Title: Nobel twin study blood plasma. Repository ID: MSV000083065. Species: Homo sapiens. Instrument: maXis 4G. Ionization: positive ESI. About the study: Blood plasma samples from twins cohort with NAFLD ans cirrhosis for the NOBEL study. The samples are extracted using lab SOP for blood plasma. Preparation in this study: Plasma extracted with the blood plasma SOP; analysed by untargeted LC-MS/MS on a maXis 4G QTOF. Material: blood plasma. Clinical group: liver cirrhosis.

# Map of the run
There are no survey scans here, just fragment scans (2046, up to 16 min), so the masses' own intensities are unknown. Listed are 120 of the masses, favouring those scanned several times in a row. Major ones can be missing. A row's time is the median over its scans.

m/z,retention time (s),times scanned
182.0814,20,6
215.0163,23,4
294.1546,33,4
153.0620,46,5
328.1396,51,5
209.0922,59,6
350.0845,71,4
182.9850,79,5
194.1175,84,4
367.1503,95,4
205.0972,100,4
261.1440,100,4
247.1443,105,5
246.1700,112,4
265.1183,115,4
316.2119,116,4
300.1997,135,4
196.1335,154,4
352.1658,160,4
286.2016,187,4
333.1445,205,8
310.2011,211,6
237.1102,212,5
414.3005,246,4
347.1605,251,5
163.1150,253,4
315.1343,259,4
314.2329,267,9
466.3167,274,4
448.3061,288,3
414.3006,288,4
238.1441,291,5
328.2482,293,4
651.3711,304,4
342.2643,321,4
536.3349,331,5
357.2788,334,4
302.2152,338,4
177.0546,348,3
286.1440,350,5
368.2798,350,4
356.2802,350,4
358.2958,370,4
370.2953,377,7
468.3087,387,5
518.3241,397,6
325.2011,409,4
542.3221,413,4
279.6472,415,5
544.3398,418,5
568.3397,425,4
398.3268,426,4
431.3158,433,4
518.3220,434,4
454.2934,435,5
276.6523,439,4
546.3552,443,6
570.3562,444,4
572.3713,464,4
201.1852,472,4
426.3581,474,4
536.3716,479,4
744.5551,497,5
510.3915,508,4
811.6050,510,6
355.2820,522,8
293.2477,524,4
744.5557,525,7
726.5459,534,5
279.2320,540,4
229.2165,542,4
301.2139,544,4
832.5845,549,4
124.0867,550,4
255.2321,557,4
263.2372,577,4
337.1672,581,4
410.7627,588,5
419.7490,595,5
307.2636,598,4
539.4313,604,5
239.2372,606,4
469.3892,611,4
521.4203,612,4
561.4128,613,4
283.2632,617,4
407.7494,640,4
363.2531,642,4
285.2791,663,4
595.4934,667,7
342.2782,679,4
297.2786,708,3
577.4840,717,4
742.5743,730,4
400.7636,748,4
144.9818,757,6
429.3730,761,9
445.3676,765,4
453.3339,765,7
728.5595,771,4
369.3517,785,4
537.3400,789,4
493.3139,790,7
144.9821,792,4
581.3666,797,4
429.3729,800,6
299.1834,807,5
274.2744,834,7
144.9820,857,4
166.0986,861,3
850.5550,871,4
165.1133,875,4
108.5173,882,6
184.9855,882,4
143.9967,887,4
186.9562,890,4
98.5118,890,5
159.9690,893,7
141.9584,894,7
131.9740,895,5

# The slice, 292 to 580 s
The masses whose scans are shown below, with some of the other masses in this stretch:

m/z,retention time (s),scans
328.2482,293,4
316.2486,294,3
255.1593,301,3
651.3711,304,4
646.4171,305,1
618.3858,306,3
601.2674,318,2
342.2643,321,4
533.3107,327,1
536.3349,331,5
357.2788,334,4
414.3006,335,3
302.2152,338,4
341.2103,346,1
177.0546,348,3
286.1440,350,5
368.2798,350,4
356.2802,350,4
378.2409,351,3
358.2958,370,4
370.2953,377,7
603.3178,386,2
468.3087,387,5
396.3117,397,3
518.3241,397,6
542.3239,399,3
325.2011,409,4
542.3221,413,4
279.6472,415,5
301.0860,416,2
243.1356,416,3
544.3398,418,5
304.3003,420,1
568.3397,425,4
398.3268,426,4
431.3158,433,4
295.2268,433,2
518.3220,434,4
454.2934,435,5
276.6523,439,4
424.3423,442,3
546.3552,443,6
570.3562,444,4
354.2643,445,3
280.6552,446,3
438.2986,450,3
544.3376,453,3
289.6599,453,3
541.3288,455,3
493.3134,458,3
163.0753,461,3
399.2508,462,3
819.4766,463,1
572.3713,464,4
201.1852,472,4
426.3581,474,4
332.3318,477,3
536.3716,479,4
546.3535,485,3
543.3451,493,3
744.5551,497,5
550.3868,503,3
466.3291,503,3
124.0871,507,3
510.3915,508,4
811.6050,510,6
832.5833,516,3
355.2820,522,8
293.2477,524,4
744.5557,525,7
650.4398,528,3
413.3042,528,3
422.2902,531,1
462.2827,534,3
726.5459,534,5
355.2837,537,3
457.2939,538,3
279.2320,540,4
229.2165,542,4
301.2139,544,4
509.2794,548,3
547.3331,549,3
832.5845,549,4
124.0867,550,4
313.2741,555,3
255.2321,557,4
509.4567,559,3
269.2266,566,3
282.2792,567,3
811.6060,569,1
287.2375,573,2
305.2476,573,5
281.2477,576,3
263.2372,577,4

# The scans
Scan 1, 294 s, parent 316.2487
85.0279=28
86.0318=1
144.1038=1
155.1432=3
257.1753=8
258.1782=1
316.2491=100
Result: The ion is C17H34NO4+. Confidence 1.00. Likely class: Fatty Acyls.
Peak formulas, by exact mass: 85.0279 C4H5O2+ | 155.1432 C10H19O+ (C7H15NO3 lost) | 257.1753 C14H25O4+ (C3H9N lost) | 316.2491 C17H34NO4+ (precursor)

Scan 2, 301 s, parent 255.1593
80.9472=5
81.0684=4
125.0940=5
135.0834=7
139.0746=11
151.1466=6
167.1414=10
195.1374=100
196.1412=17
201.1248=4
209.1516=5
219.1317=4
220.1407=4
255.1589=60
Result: The ion is C14H23O4+. Confidence 0.96.
Peak formulas, by exact mass: 139.0746 C8H11O2+ (C6H12O2 lost) | 195.1374 C12H19O2+ (C2H4O2 lost) | 255.1589 C14H23O4+ (precursor)

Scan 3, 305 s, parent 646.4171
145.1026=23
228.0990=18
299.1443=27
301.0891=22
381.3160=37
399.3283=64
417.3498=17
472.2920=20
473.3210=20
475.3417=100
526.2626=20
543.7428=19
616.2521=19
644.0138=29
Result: Tentative composition C33H60NO11+. This ion alone may not settle the call.

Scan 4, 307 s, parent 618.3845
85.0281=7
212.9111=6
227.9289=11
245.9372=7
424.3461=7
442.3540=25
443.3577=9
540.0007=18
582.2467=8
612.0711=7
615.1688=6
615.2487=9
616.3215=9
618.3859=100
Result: Fragments with one fitting formula: 85.0281 C4H5O2+. No formula scored well. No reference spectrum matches.

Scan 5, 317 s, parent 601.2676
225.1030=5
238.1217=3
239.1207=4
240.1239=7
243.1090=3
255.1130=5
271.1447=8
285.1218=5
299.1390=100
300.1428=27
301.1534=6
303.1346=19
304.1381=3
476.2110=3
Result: The ion is C33H37N4O7+. Confidence 0.95. Likely class: Tetrapyrroles and derivatives.
Peak formulas, by exact mass: 255.1130 C15H15N2O2+ | 271.1447 C16H19N2O2+ | 285.1218 C16H17N2O3+ | 299.1390 C17H19N2O3+ | 301.1534 C17H21N2O3+ | 303.1346 C16H19N2O4+

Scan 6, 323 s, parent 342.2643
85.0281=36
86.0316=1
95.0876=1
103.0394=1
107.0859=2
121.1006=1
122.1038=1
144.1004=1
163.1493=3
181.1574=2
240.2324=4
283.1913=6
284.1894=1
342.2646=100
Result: Level 3: CAR 12:1 | C19H35NO4 | [M+H]+.
Peak formulas, by exact mass: 85.0281 C4H5O2+ | 107.0859 C8H11+ | 181.1574 C12H21O+ (C7H15NO3 lost) | 240.2324 C15H30NO+ (C4H6O3 lost) | 342.2646 C19H36NO4+ (precursor)

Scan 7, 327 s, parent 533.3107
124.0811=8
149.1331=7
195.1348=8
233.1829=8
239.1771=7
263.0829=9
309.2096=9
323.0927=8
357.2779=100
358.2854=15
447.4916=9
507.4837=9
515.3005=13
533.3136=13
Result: The ion is C30H45O8+. Confidence 0.95.
Peak formulas, by exact mass: 149.1331 C11H17+ | 357.2779 C24H37O2+ (C6H8O6 lost) | 358.2854 C24H38O2+• | 515.3005 C30H43O7+ (H2O lost) | 533.3136 C30H45O8+ (precursor)

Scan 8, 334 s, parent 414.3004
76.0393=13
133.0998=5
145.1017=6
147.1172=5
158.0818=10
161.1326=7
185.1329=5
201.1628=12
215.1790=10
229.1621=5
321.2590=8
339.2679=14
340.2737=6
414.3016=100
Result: The ion is C26H40NO3+. May be an in-source fragment. Confidence 1.00.
Peak formulas, by exact mass: 76.0393 C2H6NO2+ | 145.1017 C11H13+ | 147.1172 C11H15+ | 158.0818 C7H12NO3+ | 161.1326 C12H17+ | 185.1329 C14H17+ | 201.1628 C15H21+ | 215.1790 C16H23+ (C10H17NO3 lost) | 339.2679 C24H35O+ (C2H5NO2 lost) | 414.3016 C26H40NO3+ (precursor)

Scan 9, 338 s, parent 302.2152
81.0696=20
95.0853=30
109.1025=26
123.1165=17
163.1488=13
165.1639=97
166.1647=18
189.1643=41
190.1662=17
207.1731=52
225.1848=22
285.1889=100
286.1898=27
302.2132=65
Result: The ion is C16H32NO2S+. Confidence 0.97.
Peak formulas, by exact mass: 81.0696 C6H9+ | 95.0853 C7H11+ | 123.1165 C9H15+ (C7H17NO2S lost) | 163.1488 C12H19+ | 165.1639 C12H21+ (C4H11NO2S lost) | 189.1643 C14H21+ | 207.1731 C14H23O+ | 225.1848 C14H25O2+ (C2H7NS lost) | 285.1889 C16H29O2S+ (NH3 lost) | 302.2132 C16H32NO2S+ (precursor)

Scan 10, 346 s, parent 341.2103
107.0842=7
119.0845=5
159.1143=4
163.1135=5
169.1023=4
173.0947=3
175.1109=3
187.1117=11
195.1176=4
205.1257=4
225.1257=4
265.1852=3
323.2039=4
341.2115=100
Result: Tentative composition C22H29O3+.

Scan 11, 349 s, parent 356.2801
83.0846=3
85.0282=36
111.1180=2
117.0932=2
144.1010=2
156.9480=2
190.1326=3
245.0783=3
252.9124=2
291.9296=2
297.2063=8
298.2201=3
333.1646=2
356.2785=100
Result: CAR 13:1, C20H37NO4, [M+H]+; acylcarnitine by its class-specific fragments.
Peak formulas, by exact mass: 83.0846 C6H11+ | 85.0282 C4H5O2+ | 144.1010 C7H14NO2+ | 297.2063 C17H29O4+ (C3H9N lost) | 356.2785 C20H38NO4+ (precursor)

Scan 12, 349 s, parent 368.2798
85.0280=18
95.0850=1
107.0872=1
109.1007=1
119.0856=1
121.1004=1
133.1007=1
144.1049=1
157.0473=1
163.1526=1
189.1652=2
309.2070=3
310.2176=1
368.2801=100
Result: The ion is C21H38NO4+. Confidence 1.00. Likely class: Fatty Acyls.
Peak formulas, by exact mass: 85.0280 C4H5O2+ | 95.0850 C7H11+ | 109.1007 C8H13+ | 119.0856 C9H11+ | 121.1004 C9H13+ | 133.1007 C10H13+ | 368.2801 C21H38NO4+ (precursor)

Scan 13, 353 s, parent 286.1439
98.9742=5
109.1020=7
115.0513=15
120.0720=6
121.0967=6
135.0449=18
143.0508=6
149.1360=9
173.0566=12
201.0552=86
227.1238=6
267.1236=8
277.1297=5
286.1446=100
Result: The ion is C17H20NO3+. Confidence 1.00. Likely class: Benzodioxoles.
Peak formulas, by exact mass: 201.0552 C12H9O3+ (C5H11N lost) | 286.1446 C17H20NO3+ (precursor)

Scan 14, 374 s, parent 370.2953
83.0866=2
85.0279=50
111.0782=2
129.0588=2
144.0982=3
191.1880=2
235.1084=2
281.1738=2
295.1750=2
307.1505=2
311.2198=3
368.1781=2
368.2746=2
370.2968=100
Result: The ion is C21H40NO4+. Confidence 1.00.
Peak formulas, by exact mass: 85.0279 C4H5O2+ | 370.2968 C21H40NO4+ (precursor)

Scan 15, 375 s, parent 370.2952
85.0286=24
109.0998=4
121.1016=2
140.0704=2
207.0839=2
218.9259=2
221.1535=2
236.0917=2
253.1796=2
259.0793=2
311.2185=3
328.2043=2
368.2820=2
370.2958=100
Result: The ion is C21H40NO4+. Confidence 0.97.
Peak formulas, by exact mass: 85.0286 C4H5O2+ | 121.1016 C9H13+ | 140.0704 C7H10NO2+ | 253.1796 C15H25O3+ (C6H15NO lost) | 370.2958 C21H40NO4+ (precursor)

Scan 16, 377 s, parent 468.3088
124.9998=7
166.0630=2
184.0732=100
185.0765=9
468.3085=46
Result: The ion is C22H47NO7P+. Confidence 1.00. Likely class: Glycerophospholipids.
Peak formulas, by exact mass: 124.9998 C2H6O4P+ | 184.0732 C5H15NO4P+ | 468.3085 C22H47NO7P+ (precursor)

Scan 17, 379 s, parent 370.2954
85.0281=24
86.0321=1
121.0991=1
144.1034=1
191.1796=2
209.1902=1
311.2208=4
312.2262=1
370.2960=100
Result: The ion is C21H40NO4+. Confidence 1.00. Likely class: Fatty Acyls.
Peak formulas, by exact mass: 85.0281 C4H5O2+ | 191.1796 C14H23+ (C7H17NO4 lost) | 209.1902 C14H25O+ (C7H15NO3 lost) | 311.2208 C18H31O4+ (C3H9N lost) | 370.2960 C21H40NO4+ (precursor)

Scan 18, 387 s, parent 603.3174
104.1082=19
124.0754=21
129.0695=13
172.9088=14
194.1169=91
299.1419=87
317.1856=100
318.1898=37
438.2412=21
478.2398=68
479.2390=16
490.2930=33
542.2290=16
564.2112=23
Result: Tentative composition C34H43N4O6+. Confidence 0.84. Likely class: Tetrapyrroles and derivatives.
Peak formulas, by exact mass: 124.0754 C7H10NO+ | 129.0695 C10H9+ | 194.1169 C11H16NO2+ | 299.1419 C22H19O+ | 317.1856 C18H25N2O3+ | 438.2412 C30H32NO2+ (C4H11N3O4 lost) | 479.2390 C27H33N3O5+•
Candidates for C34H42N4O6 [M+H]+, with the chance of each: 34% trapoxin A, O=C1NC(Cc2ccccc2)C(=O)N2CCCCC2C(=O)NC(CCCCCC(=O)C2CO2)C(=O)NC1Cc1ccccc1 | 66% other

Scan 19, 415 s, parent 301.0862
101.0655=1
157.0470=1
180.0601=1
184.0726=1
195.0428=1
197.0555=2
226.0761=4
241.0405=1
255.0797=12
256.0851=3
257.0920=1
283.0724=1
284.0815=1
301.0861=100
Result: Tentative composition C20H13O3+. Confidence 0.80.
Peak formulas, by exact mass: 195.0428 C13H7O2+ (C7H6O lost) | 255.0797 C19H11O+ (CH2O2 lost) | 301.0861 C20H13O3+ (precursor)

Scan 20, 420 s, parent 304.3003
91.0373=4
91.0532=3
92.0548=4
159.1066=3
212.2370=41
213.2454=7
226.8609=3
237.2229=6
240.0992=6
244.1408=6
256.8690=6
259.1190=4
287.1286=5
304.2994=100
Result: The ion is C21H38N+. Confidence 1.00. Likely class: Benzene and substituted derivatives.
Peak formulas, by exact mass: 91.0532 C7H7+ | 212.2370 C14H30N+ (C7H8 lost) | 304.2994 C21H38N+ (precursor)

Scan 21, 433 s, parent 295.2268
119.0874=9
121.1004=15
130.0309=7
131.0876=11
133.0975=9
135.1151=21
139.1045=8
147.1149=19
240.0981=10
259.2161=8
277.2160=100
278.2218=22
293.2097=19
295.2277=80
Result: The ion is C18H31O3+. Confidence 1.00.
Peak formulas, by exact mass: 121.1004 C9H13+ (C9H18O3 lost) | 277.2160 C18H29O2+ (H2O lost) | 295.2277 C18H31O3+ (precursor)

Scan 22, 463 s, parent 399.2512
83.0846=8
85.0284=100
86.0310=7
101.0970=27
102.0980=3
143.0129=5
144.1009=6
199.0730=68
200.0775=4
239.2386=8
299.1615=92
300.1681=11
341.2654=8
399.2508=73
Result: Tri(butoxyethyl)phosphate, CCCCOCCOP(=O)(OCCOCCCC)OCCOCCCC; C18H39O7P, [M+H]+. No standard was run. Confidence 0.91. Likely class: Organic phosphoric acids and derivatives.
Peak formulas, by exact mass: 83.0846 C6H11+ | 85.0284 C4H5O2+ | 199.0730 C6H16O5P+ | 299.1615 C12H28O6P+ (piece *OP(=O)(OCCOCCCC)OCCOCCCC) | 399.2508 C18H40O7P+ (precursor)
Candidates for C18H39O7P [M+H]+, with the chance of each: 91% Tri(butoxyethyl)phosphate, CCCCOCCOP(=O)(OCCOCCCC)OCCOCCCC | 9% other

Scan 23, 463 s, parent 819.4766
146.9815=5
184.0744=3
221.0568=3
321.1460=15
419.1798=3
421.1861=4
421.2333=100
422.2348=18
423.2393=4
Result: Comes out with scan 22, and together they fit one molecule, C18H39O7P, as [M+H]+ there and [2M+Na]+ here. The ion is then C36H78NaO14P2+.

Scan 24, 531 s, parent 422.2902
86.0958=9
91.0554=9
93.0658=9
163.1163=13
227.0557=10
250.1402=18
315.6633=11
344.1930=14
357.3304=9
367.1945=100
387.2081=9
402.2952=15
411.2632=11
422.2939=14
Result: Fragments with one fitting formula: 86.0958 C5H12N+. No formula scored well. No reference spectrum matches.

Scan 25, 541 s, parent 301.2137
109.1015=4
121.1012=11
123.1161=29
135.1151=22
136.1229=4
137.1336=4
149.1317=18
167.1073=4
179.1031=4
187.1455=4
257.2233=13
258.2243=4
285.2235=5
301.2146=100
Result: The ion is C18H30NaO2+. This ion alone may not settle the call. Confidence 0.97.
Peak formulas, by exact mass: 109.1015 C8H13+ (C10H17NaO2 lost) | 121.1012 C9H13+ (C9H17NaO2 lost) | 123.1161 C9H15+ (C9H15NaO2 lost) | 149.1317 C11H17+ (C7H13NaO2 lost) | 167.1073 C10H15O2+ (C8H15Na lost) | 179.1031 C9H16NaO2+ (C9H14 lost) | 301.2146 C18H30NaO2+ (precursor)

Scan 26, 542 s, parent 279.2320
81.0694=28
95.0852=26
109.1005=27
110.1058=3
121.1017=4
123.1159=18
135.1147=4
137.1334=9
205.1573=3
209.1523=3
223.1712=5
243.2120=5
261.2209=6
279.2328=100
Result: Likely the lipid FA 18:3 (C18H30O2, [M+H]+). Confidence 0.81.
Peak formulas, by exact mass: 81.0694 C6H9+ (C12H22O2 lost) | 95.0852 C7H11+ (C11H20O2 lost) | 109.1005 C8H13+ (C10H18O2 lost) | 121.1017 C9H13+ (C9H18O2 lost) | 123.1159 C9H15+ (C9H16O2 lost) | 209.1523 C13H21O2+ (C5H10 lost) | 261.2209 C18H29O+ (H2O lost) | 279.2328 C18H31O2+ (precursor)

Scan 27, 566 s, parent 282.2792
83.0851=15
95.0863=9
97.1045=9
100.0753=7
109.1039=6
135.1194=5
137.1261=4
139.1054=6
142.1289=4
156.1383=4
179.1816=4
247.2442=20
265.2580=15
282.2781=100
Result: The ion is C18H36NO+.

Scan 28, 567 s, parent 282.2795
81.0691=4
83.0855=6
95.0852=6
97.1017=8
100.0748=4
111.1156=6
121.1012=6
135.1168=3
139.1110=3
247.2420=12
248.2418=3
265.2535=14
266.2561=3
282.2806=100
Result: Precursor loses NH3 to 265.2535, H2O + NH3 to 247.2420. Fragments with one fitting formula: 95.0852 C7H11+, 83.0855 C6H11+, 81.0691 C6H9+. No formula scored well. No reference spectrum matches.

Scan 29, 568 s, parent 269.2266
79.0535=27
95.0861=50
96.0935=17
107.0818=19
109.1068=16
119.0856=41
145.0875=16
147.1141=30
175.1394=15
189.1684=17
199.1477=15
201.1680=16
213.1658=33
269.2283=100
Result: Fragments with one fitting formula: 119.0856 C9H11+, 79.0535 C6H7+. No formula scored well. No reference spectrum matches.

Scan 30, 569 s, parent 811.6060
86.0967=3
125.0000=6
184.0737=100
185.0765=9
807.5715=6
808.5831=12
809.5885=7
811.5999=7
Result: Likely the lipid PC 38:4 (C46H84NO8P, [M+H]+). What was isolated is the M+1 isotope of that ion. Confidence 0.84.

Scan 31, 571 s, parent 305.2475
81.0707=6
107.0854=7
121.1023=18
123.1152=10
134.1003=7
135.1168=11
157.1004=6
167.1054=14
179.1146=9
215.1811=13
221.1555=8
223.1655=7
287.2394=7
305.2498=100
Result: Fragments with one fitting formula: 135.1168 C10H15+, 107.0854 C8H11+. No formula scored well. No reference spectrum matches.

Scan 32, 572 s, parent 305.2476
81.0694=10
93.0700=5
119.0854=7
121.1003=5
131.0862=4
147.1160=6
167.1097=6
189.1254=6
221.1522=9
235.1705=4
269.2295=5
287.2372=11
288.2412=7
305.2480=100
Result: The ion is C20H33O2+.

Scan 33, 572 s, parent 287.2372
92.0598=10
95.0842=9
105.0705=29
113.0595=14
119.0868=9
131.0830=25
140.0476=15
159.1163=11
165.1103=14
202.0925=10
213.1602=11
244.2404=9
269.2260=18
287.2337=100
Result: Precursor loses H2O to 269.2260. Fragments with one fitting formula: 159.1163 C12H15+. No formula scored well. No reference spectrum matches.

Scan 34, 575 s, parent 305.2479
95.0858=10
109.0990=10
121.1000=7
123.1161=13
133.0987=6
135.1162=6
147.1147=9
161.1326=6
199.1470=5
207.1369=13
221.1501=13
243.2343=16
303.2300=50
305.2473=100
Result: The ion is C20H33O2+.

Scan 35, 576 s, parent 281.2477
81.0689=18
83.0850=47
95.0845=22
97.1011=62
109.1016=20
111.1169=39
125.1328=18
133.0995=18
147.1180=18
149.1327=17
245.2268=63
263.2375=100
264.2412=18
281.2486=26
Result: C18H33O2+; most likely C18H32O2 as [M+H]+. No structure assigned. Confidence 0.84. Likely class: Fatty Acyls.
Peak formulas, by exact mass: 81.0689 C6H9+ | 83.0850 C6H11+ (C12H22O2 lost) | 95.0845 C7H11+ (C11H22O2 lost) | 97.1011 C7H13+ (C11H20O2 lost) | 109.1016 C8H13+ (C10H20O2 lost) | 111.1169 C8H15+ (C10H18O2 lost) | 125.1328 C9H17+ (C9H16O2 lost) | 149.1327 C11H17+ (C7H16O2 lost) | 245.2268 C18H29+ (2 H2O lost) | 263.2375 C18H31O+ (H2O lost) | 281.2486 C18H33O2+ (precursor)

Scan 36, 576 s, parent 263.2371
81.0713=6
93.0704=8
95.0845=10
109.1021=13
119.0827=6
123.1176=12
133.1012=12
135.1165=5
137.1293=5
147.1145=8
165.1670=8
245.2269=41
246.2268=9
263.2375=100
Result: Appears at about the same time as scan 35, and the two masses fit one molecule, C18H32O2, as [M+H]+ there and [M+H-H2O]+ here. That would make the ion C18H31O+.
Peak formulas, by exact mass: 93.0704 C7H9+ (C11H22O lost) | 95.0845 C7H11+ (C11H20O lost) | 123.1176 C9H15+ (C9H16O lost) | 133.1012 C10H13+ (C8H18O lost) | 135.1165 C10H15+ (C8H16O lost) | 245.2269 C18H29+ (H2O lost) | 263.2375 C18H31O+ (precursor)

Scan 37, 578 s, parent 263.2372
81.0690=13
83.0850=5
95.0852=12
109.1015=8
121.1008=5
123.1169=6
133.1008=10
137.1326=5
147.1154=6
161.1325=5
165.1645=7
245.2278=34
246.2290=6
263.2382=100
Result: Elutes with scan 35, and together they fit one molecule, C18H32O2, as [M+H]+ there and [M+H-H2O]+ here. Without that clue: Fragments with one fitting formula: 161.1325 C12H17+, 137.1326 C10H17+, 133.1008 C10H13+, 123.1169 C9H15+, 121.1008 C9H13+, 109.1015 C8H13+, 95.0852 C7H11+, 83.0850 C6H11+. No formula scored well. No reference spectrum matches.

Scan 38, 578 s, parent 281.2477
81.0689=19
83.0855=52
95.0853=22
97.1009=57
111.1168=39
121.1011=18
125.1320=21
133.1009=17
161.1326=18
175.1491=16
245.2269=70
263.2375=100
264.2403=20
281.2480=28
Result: C18H33O2+; most likely C18H32O2 as [M+H]+. No structure assigned. Confidence 0.84. Likely class: Fatty Acyls.
Peak formulas, by exact mass: 81.0689 C6H9+ | 83.0855 C6H11+ (C12H22O2 lost) | 95.0853 C7H11+ (C11H22O2 lost) | 97.1009 C7H13+ (C11H20O2 lost) | 111.1168 C8H15+ (C10H18O2 lost) | 121.1011 C9H13+ (C9H20O2 lost) | 125.1320 C9H17+ (C9H16O2 lost) | 133.1009 C10H13+ | 245.2269 C18H29+ (2 H2O lost) | 263.2375 C18H31O+ (H2O lost) | 281.2480 C18H33O2+ (precursor)

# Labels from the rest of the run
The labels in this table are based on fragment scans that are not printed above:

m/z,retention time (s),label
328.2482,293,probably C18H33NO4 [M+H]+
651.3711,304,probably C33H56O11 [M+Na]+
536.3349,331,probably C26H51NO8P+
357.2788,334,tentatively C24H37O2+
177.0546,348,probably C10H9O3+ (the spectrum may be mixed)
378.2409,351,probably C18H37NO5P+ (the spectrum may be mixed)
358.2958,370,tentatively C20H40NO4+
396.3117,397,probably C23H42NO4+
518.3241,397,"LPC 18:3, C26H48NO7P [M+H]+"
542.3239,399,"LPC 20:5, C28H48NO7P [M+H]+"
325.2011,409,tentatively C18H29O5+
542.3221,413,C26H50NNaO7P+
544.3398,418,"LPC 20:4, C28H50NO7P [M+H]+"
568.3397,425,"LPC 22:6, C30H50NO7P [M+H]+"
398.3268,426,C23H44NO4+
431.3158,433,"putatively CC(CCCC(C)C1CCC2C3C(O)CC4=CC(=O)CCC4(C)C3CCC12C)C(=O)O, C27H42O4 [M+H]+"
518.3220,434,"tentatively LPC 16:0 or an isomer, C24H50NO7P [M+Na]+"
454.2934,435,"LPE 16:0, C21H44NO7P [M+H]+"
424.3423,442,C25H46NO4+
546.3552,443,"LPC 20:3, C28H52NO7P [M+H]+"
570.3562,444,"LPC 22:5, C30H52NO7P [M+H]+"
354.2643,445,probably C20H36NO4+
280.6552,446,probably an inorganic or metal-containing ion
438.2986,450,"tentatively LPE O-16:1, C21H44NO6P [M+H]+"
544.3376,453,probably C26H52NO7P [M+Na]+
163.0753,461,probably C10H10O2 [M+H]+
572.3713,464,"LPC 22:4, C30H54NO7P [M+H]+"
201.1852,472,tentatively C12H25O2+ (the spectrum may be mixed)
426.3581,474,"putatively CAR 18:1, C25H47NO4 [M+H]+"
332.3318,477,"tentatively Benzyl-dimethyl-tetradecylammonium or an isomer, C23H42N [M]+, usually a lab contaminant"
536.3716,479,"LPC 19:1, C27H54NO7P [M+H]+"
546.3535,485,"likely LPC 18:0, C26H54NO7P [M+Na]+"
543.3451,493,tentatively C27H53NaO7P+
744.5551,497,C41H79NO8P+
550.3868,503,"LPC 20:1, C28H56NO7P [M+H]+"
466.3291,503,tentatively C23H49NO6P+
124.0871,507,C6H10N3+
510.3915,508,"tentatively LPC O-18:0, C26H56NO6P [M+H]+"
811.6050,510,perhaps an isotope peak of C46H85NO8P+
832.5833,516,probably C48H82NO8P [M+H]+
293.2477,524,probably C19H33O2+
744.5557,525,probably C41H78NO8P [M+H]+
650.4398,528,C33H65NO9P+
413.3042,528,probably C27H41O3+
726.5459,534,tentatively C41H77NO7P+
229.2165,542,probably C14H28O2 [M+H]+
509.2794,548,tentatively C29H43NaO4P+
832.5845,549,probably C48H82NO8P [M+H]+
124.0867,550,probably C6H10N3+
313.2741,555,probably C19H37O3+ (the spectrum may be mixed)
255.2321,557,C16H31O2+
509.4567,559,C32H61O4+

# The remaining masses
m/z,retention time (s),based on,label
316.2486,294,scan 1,C17H34NO4+
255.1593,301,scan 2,C14H23O4+
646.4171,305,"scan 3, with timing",probably [M+NH4]+ of the molecule that gives 651.3711 (C33H56O11)
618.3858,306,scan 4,unassigned
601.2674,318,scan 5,C33H37N4O7+
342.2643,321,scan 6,"CAR 12:1, C19H35NO4 [M+H]+"
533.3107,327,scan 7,C30H45O8+
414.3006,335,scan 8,C26H40NO3+
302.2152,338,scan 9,C16H32NO2S+
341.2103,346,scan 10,tentatively C22H29O3+
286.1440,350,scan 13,C17H20NO3+
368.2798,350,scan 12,C21H38NO4+
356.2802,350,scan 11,"CAR 13:1, C20H37NO4 [M+H]+"
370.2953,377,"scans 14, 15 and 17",C21H40NO4+
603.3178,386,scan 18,tentatively C34H43N4O6+
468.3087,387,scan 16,C22H47NO7P+
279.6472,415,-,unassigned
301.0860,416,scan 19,tentatively C20H13O3+
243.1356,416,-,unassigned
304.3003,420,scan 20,C21H38N+
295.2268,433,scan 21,C18H31O3+
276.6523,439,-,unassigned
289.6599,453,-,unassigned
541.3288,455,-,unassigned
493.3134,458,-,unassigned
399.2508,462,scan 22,"Tri(butoxyethyl)phosphate, C18H39O7P [M+H]+, usually a lab contaminant"
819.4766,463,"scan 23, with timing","probably [2M+Na]+ of the molecule that gives 399.2508 (Tri(butoxyethyl)phosphate), usually a lab contaminant"
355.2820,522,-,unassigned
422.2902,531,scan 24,unassigned
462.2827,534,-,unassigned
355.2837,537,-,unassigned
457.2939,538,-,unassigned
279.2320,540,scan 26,"likely FA 18:3, C18H30O2 [M+H]+"
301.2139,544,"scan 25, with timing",probably [M+Na]+ of the molecule that gives 279.2320 (likely FA 18:3)
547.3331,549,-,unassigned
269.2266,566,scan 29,unassigned
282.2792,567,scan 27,probably C18H36NO+
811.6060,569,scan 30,perhaps an isotope peak of C46H85NO8P+
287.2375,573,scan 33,unassigned
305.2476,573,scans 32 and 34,probably C20H33O2+
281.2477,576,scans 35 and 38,probably C18H32O2 [M+H]+
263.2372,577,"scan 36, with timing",probably [M+H-H2O]+ of the molecule that gives 281.2477 (C18H32O2)

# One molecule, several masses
- At 304 s, 2 masses probably come from one molecule, C33H56O11: 651.3711 [M+Na]+ and 646.4171 [M+NH4]+.
- At 462 s, 2 masses probably come from one molecule, Tri(butoxyethyl)phosphate (C18H39O7P), usually a lab contaminant: 399.2508 [M+H]+ and 819.4766 [2M+Na]+.
- At 540 s, 2 masses probably come from one molecule, likely FA 18:3 (C18H30O2): 279.2320 [M+H]+ and 301.2139 [M+Na]+.
- At 576 s, 2 masses probably come from one molecule, C18H32O2: 281.2477 [M+H]+ and 263.2372 [M+H-H2O]+.